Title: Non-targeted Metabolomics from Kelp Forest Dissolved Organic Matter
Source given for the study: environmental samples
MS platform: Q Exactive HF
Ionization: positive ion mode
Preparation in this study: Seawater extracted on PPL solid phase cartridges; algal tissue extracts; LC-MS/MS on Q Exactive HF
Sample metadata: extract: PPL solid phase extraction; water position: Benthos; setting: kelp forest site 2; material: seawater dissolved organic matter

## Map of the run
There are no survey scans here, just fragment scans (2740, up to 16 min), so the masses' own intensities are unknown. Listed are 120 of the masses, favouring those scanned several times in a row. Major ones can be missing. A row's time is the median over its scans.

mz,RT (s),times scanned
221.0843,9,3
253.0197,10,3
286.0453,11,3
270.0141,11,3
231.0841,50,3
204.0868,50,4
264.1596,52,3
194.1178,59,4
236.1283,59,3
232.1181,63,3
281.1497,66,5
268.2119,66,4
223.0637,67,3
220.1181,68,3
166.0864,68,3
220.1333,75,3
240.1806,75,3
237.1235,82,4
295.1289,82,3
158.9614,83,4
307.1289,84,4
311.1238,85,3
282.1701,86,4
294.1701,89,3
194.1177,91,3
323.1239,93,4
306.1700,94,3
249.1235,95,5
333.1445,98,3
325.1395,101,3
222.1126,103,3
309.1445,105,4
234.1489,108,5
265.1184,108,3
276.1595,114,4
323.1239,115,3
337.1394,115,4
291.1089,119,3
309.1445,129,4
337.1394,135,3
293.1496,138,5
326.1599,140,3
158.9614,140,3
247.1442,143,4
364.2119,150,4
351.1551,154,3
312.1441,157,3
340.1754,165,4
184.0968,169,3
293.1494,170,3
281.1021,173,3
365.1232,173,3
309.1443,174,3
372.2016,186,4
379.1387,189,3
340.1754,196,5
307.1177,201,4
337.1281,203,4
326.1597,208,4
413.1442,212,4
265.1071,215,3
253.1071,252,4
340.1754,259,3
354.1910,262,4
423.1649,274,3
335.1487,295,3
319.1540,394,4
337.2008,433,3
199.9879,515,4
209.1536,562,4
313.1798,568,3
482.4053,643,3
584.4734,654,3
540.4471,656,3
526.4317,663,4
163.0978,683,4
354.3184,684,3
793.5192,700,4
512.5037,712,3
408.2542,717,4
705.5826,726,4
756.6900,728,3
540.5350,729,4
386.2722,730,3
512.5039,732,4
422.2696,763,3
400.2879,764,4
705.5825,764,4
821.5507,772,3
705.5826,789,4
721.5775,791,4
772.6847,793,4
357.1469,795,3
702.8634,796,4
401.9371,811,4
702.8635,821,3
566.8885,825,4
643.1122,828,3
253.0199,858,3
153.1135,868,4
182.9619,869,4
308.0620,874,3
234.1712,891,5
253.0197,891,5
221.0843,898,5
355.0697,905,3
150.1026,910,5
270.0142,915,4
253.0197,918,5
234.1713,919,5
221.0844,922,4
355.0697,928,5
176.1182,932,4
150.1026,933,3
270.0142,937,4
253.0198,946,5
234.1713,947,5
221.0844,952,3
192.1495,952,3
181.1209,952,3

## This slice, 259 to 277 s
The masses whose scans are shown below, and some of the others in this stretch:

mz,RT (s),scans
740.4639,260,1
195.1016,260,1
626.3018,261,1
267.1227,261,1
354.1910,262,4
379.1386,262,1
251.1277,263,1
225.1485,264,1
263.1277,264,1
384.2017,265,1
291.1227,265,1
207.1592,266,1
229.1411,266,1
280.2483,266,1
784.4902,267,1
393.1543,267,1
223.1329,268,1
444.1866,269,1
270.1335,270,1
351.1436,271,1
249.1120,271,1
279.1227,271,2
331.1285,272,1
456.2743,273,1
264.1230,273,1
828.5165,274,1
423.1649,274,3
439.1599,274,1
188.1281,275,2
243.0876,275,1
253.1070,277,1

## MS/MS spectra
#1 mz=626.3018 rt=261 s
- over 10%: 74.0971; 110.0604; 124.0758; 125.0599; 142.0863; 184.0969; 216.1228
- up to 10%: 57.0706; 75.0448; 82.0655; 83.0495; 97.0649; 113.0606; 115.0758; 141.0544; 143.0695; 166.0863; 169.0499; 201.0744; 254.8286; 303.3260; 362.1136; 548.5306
Low-mass fragments fit 142.0863 C7H12NO2+, 125.0599 C7H9O2+, 124.0758 C7H10NO+, 110.0604 C6H8NO+, 74.0971 C4H12N+.

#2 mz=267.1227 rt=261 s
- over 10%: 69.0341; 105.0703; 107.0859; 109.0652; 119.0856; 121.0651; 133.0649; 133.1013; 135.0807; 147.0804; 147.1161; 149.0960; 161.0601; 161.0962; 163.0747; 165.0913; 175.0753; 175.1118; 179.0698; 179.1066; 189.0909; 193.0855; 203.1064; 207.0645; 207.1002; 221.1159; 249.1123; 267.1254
Ion C14H19O5+, likely [M+H]+ of C14H18O5; structure open.
Annotated peaks:
- 69.0341 = C4H5O+
- 105.0703 = C8H9+
- 107.0859 = C8H11+
- 109.0652 = C7H9O+
- 119.0856 = C9H11+
- 121.0651 = C8H9O+
- 133.0649 = C9H9O+
- 133.1013 = C10H13+
- 135.0807 = C9H11O+
- 147.0804 = C10H11O+
- 149.0960 = C10H13O+
- 161.0601 = C10H9O2+
- 161.0962 = C11H13O+
- 165.0913 = C10H13O2+
- 175.0753 = C11H11O2+
- 175.1118 = C12H15O+
- 179.0698 = C10H11O3+
- 179.1066 = C11H15O2+
- 189.0909 = C12H13O2+
- 193.0855 = C11H13O3+
- 203.1064 = C13H15O2+
- 249.1123 = C14H17O4+
- 267.1254 = C14H19O5+ precursor

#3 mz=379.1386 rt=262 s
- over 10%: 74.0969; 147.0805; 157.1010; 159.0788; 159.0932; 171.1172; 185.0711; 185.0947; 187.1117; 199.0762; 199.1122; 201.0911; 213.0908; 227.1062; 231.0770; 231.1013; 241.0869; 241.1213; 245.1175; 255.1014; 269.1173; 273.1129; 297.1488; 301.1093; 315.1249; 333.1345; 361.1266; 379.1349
Ion C19H23O8+, likely [M+H]+ of C19H22O8; structure open.
Annotated peaks:
- 147.0805 = C10H11O+
- 157.1010 = C12H13+
- 171.1172 = C13H15+
- 187.1117 = C13H15O+
- 199.0762 = C13H11O2+
- 199.1122 = C14H15O+
- 201.0911 = C13H13O2+
- 213.0908 = C14H13O2+
- 227.1062 = C15H15O2+
- 231.1013 = C14H15O3+
- 241.0869 = C15H13O3+
- 245.1175 = C15H17O3+
- 255.1014 = C16H15O3+
- 269.1173 = C17H17O3+
- 273.1129 = C16H17O4+
- 333.1345 = C18H21O6+

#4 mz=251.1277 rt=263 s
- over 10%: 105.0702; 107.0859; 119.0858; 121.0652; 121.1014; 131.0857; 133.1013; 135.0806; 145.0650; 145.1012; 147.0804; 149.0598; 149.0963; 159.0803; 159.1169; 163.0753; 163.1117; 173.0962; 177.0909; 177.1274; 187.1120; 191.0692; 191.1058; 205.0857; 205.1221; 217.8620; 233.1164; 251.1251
Losses from the precursor: CH2O2 to 205.1221, C2H6O to 205.0857, CH2O2 + H2O to 187.1120, C5H8O4 to 119.0858. Low-mass fragments fit 173.0962 C12H13O+, 163.1117 C11H15O+, 159.1169 C12H15+, 149.0963 C10H13O+, 147.0804 C10H11O+, 145.1012 C11H13+, 135.0806 C9H11O+, 133.1013 C10H13+, 131.0857 C10H11+, 121.1014 C9H13+, 121.0652 C8H9O+, 119.0858 C9H11+, 107.0859 C8H11+, 105.0702 C8H9+.

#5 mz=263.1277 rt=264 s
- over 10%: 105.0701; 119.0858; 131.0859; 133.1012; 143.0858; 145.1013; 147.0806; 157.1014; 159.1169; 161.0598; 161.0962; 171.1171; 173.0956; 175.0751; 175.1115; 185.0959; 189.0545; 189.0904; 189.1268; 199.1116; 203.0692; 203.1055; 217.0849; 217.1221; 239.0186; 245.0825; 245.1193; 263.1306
Losses from the precursor: CH2O2 to 217.1221, CH2O2 + H2O to 199.1116, C2H2O3 to 189.1268, C5H8O4 to 131.0859. Low-mass fragments fit 171.1171 C13H15+, 161.0962 C11H13O+, 159.1169 C12H15+, 157.1014 C12H13+, 145.1013 C11H13+, 143.0858 C11H11+, 133.1012 C10H13+, 131.0859 C10H11+, 119.0858 C9H11+, 105.0701 C8H9+.

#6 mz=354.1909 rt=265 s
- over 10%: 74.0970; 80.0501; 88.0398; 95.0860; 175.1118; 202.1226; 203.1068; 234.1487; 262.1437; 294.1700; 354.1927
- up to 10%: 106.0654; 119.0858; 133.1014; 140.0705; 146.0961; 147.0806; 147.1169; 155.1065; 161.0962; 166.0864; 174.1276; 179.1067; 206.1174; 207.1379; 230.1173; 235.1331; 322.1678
Ion C18H28NO6+, likely [M+H]+ of C18H27NO6; structure open.
Chance of each structure for C18H27NO6 [M+H]+:
- COC(=O)CC1C(C(C)=CC=CC(C)C(=O)OC)CNC1C(=O)OC (in silico), p=14%
- something else, p=86%
Annotated peaks:
- 74.0970 = C4H12N+
- 80.0501 = C5H6N+
- 88.0398 = C3H6NO2+
- 95.0860 = C7H11+
- 106.0654 = C7H8N+
- 119.0858 = C9H11+
- 133.1014 = C10H13+
- 140.0705 = C7H10NO2+
- 146.0961 = C10H12N+
- 147.0806 = C10H11O+
- 147.1169 = C11H15+
- 155.1065 = C9H15O2+
- 161.0962 = C11H13O+
- 166.0864 = C9H12NO2+
- 174.1276 = C12H16N+
- 175.1118 = C12H15O+
- 179.1067 = C11H15O2+
- 202.1226 = C13H16NO+
- 203.1068 = C13H15O2+
- 206.1174 = C12H16NO2+
- 207.1379 = C13H19O2+
- 234.1487 = C14H20NO2+
- 235.1331 = C14H19O3+
- 262.1437 = C15H20NO3+
- 294.1700 = C16H24NO4+
- 354.1927 = C18H28NO6+ precursor

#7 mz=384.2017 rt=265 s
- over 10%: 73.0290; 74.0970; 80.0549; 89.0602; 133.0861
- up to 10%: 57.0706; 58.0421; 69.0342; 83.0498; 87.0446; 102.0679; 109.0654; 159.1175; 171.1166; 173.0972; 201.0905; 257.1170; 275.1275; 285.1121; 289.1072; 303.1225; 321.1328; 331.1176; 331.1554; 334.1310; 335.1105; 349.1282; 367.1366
Ion formula probably C19H30NO7+.
Annotated peaks:
- 57.0706 = C4H9+
- 69.0342 = C4H5O+
- 73.0290 = C3H5O2+
- 87.0446 = C4H7O2+
- 89.0602 = C4H9O2+
- 133.0861 = C6H13O3+
- 171.1166 = C13H15+
- 275.1275 = C16H19O4+
- 289.1072 = C16H17O5+
- 303.1225 = C17H19O5+

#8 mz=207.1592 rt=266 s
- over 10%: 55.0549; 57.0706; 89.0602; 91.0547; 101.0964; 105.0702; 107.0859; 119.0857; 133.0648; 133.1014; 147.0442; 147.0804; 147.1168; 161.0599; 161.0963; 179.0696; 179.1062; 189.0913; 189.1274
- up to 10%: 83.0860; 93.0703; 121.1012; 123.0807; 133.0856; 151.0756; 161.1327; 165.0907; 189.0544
Likely Triethylene glycol monobutyl ether, CCCCOCCOCCOCCO or a close isomer (C10H22O4, [M+H]+).
Chance of each structure for C10H22O4 [M+H]+:
- Triethylene glycol monobutyl ether, CCCCOCCOCCOCCO, p=49%
- something else, p=51%
Annotated peaks:
- 55.0549 = C4H7+
- 57.0706 = C4H9+
- 83.0860 = C6H11+
- 89.0602 = C4H9O2+
- 91.0547 = C7H7+
- 93.0703 = C7H9+
- 101.0964 = C6H13O+
- 105.0702 = C8H9+
- 107.0859 = C8H11+
- 119.0857 = C9H11+
- 121.1012 = C9H13+
- 123.0807 = C8H11O+
- 133.0856 = C6H13O3+

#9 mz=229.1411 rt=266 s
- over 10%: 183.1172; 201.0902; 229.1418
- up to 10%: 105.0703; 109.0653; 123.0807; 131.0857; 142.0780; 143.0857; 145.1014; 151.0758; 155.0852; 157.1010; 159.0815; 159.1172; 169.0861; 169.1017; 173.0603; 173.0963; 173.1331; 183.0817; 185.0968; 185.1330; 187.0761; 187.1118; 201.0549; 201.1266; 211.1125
Elutes with scan 8, and together they fit one molecule, C10H22O4, as [M+H]+ there and [M+Na]+ here. That would make the ion C10H22NaO4+.

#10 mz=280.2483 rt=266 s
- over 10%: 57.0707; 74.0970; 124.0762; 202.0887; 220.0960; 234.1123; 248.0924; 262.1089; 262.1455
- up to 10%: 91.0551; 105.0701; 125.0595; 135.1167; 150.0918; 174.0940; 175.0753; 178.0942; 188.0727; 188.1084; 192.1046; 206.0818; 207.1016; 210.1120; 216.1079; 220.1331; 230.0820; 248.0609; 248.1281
Low-mass fragments fit 74.0970 C4H12N+.

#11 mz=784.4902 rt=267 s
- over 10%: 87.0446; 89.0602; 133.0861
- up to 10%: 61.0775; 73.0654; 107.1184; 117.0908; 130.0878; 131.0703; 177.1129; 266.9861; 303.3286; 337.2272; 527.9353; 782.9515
[M+NH4]+ of C34H70O18, probably HO-PEG17-OH, OCCOCCOCCOCCOCCOCCOCCOCCOCCOCCOCCOCCOCCOCCOCCOCCOCCO.
Chance of each structure for C34H70O18 [M+NH4]+:
- HO-PEG17-OH, OCCOCCOCCOCCOCCOCCOCCOCCOCCOCCOCCOCCOCCOCCOCCOCCOCCO, p=87%
- something else, p=13%
Annotated peaks:
- 87.0446 = C4H7O2+
- 89.0602 = C4H9O2+
- 133.0861 = C6H13O3+
- 177.1129 = C8H17O4+

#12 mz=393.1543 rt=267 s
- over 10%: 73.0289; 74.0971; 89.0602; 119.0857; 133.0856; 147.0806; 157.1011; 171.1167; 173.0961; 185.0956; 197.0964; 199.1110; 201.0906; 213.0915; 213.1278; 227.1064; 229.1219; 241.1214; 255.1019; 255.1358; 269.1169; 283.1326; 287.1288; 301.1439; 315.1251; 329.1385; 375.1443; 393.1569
Ion C20H25O8+, likely [M+H]+ of C20H24O8; structure open.
Annotated peaks:
- 73.0289 = C3H5O2+
- 89.0602 = C4H9O2+
- 119.0857 = C9H11+
- 133.0856 = C6H13O3+
- 147.0806 = C10H11O+
- 157.1011 = C12H13+
- 171.1167 = C13H15+
- 173.0961 = C12H13O+
- 185.0956 = C13H13O+
- 197.0964 = C14H13O+
- 201.0906 = C13H13O2+
- 213.0915 = C14H13O2+
- 213.1278 = C15H17O+
- 227.1064 = C15H15O2+
- 229.1219 = C15H17O2+
- 255.1019 = C16H15O3+
- 283.1326 = C18H19O3+
- 287.1288 = C17H19O4+
- 301.1439 = C18H21O4+
- 329.1385 = C19H21O5+
- 375.1443 = C20H23O7+
- 393.1569 = C20H25O8+ precursor

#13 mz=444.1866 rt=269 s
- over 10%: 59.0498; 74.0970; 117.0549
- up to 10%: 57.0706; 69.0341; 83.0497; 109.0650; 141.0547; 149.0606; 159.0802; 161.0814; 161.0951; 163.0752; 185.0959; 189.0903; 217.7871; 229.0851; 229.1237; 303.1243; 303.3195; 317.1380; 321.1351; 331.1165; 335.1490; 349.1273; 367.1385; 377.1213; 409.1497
Low-mass fragments fit 161.0814 C7H13O4+, 117.0549 C5H9O3+, 74.0970 C4H12N+.

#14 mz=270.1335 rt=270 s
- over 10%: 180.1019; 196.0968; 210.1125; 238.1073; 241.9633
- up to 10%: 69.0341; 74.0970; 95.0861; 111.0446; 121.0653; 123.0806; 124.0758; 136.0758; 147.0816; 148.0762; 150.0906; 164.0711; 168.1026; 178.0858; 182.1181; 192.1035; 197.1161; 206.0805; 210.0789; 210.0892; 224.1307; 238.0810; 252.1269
Ion C13H20NO5+, likely [M+H]+ of C13H19NO5; structure open.
Annotated peaks:
- 178.0858 = C10H12NO2+
- 180.1019 = C10H14NO2+
- 196.0968 = C10H14NO3+
- 210.1125 = C11H16NO3+
- 238.1073 = C12H16NO4+

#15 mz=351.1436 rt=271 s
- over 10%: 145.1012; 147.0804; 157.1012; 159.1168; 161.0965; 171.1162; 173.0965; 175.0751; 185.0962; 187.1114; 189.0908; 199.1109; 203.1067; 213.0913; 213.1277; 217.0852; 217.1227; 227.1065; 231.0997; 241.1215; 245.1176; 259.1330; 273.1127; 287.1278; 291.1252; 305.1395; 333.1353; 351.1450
Ion C18H23O7+, likely [M+H]+ of C18H22O7; structure open.
Annotated peaks:
- 145.1012 = C11H13+
- 147.0804 = C10H11O+
- 157.1012 = C12H13+
- 159.1168 = C12H15+
- 161.0965 = C11H13O+
- 173.0965 = C12H13O+
- 175.0751 = C11H11O2+
- 185.0962 = C13H13O+
- 187.1114 = C13H15O+
- 189.0908 = C12H13O2+
- 203.1067 = C13H15O2+
- 213.0913 = C14H13O2+
- 213.1277 = C15H17O+
- 217.1227 = C14H17O2+
- 227.1065 = C15H15O2+
- 245.1176 = C15H17O3+
- 259.1330 = C16H19O3+
- 273.1127 = C16H17O4+
- 287.1278 = C17H19O4+
- 305.1395 = C17H21O5+
- 351.1450 = C18H23O7+ precursor

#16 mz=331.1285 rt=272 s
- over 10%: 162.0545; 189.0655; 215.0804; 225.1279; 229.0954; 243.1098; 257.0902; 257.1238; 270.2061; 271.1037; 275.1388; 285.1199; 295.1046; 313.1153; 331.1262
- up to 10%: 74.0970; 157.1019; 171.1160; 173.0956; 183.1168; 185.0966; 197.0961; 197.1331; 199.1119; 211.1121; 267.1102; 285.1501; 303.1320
Low-mass fragments fit 157.1019 C12H13+, 74.0970 C4H12N+.

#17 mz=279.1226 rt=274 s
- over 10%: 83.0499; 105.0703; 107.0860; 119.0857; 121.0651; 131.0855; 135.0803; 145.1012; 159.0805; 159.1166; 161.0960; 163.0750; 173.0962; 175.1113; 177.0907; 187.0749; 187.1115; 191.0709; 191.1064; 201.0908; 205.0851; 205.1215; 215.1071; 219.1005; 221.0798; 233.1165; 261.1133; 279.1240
Composition C15H19O5+; not identified further.
Annotated peaks:
- 83.0499 = C5H7O+
- 105.0703 = C8H9+
- 107.0860 = C8H11+
- 119.0857 = C9H11+
- 121.0651 = C8H9O+
- 131.0855 = C10H11+
- 135.0803 = C9H11O+
- 145.1012 = C11H13+
- 159.0805 = C11H11O+
- 159.1166 = C12H15+
- 161.0960 = C11H13O+
- 163.0750 = C10H11O2+
- 173.0962 = C12H13O+
- 175.1113 = C12H15O+
- 177.0907 = C11H13O2+
- 187.0749 = C12H11O2+
- 187.1115 = C13H15O+
- 191.0709 = C11H11O3+
- 191.1064 = C12H15O2+
- 201.0908 = C13H13O2+
- 215.1071 = C14H15O2+
- 261.1133 = C15H17O4+
- 279.1240 = C15H19O5+ precursor

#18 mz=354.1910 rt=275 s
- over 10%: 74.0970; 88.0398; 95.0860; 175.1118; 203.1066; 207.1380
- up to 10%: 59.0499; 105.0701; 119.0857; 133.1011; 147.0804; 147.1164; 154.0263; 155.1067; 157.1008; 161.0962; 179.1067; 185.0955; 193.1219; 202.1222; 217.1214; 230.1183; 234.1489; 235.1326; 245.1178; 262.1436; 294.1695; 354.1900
Composition C18H28NO6+; not identified further. A better scan would help confirm this.
Annotated peaks:
- 59.0499 = C3H7O+
- 74.0970 = C4H12N+
- 88.0398 = C3H6NO2+
- 95.0860 = C7H11+
- 119.0857 = C9H11+
- 133.1011 = C10H13+
- 147.0804 = C10H11O+
- 175.1118 = C12H15O+
- 179.1067 = C11H15O2+
- 202.1222 = C13H16NO+
- 203.1066 = C13H15O2+
- 207.1380 = C13H19O2+
- 235.1326 = C14H19O3+
- 245.1178 = C15H17O3+
- 262.1436 = C15H20NO3+
- 354.1900 = C18H28NO6+ precursor

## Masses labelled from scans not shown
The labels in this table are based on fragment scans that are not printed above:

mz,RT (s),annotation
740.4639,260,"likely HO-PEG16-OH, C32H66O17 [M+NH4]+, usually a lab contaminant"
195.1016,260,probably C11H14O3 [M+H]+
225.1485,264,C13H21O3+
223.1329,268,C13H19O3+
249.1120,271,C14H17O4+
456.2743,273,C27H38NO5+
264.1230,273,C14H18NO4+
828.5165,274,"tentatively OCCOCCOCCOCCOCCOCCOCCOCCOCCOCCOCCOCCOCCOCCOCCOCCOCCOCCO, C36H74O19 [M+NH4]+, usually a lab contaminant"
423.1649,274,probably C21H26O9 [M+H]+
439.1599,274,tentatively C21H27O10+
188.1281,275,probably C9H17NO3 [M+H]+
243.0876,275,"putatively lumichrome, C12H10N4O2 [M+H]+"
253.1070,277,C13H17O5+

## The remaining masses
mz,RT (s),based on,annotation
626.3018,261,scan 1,unknown
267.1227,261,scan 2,probably C14H18O5 [M+H]+
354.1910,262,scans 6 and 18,probably C18H27NO6 [M+H]+
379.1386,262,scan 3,probably C19H22O8 [M+H]+
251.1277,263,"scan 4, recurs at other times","unknown (perhaps background, or a peak's tail)"
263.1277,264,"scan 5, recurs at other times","unknown (perhaps background, or a peak's tail)"
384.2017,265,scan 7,tentatively C19H30NO7+
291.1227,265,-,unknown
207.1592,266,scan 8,"likely Triethylene glycol monobutyl ether or an isomer, C10H22O4 [M+H]+, usually a lab contaminant"
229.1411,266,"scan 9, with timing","probably [M+Na]+ of the molecule that gives 207.1592 (likely Triethylene glycol monobutyl ether or an isomer), usually a lab contaminant"
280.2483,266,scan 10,unknown
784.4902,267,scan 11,"likely HO-PEG17-OH, C34H70O18 [M+NH4]+, usually a lab contaminant"
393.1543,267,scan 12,probably C20H24O8 [M+H]+
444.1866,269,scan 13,unknown
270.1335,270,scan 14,probably C13H19NO5 [M+H]+
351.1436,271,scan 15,probably C18H22O7 [M+H]+
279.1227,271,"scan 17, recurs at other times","C15H19O5+ (perhaps background, or a peak's tail)"
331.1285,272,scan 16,unknown

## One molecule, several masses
- At 266 s, 2 masses probably come from one molecule, likely Triethylene glycol monobutyl ether or an isomer (C10H22O4), usually a lab contaminant: 207.1592 [M+H]+ and 229.1411 [M+Na]+.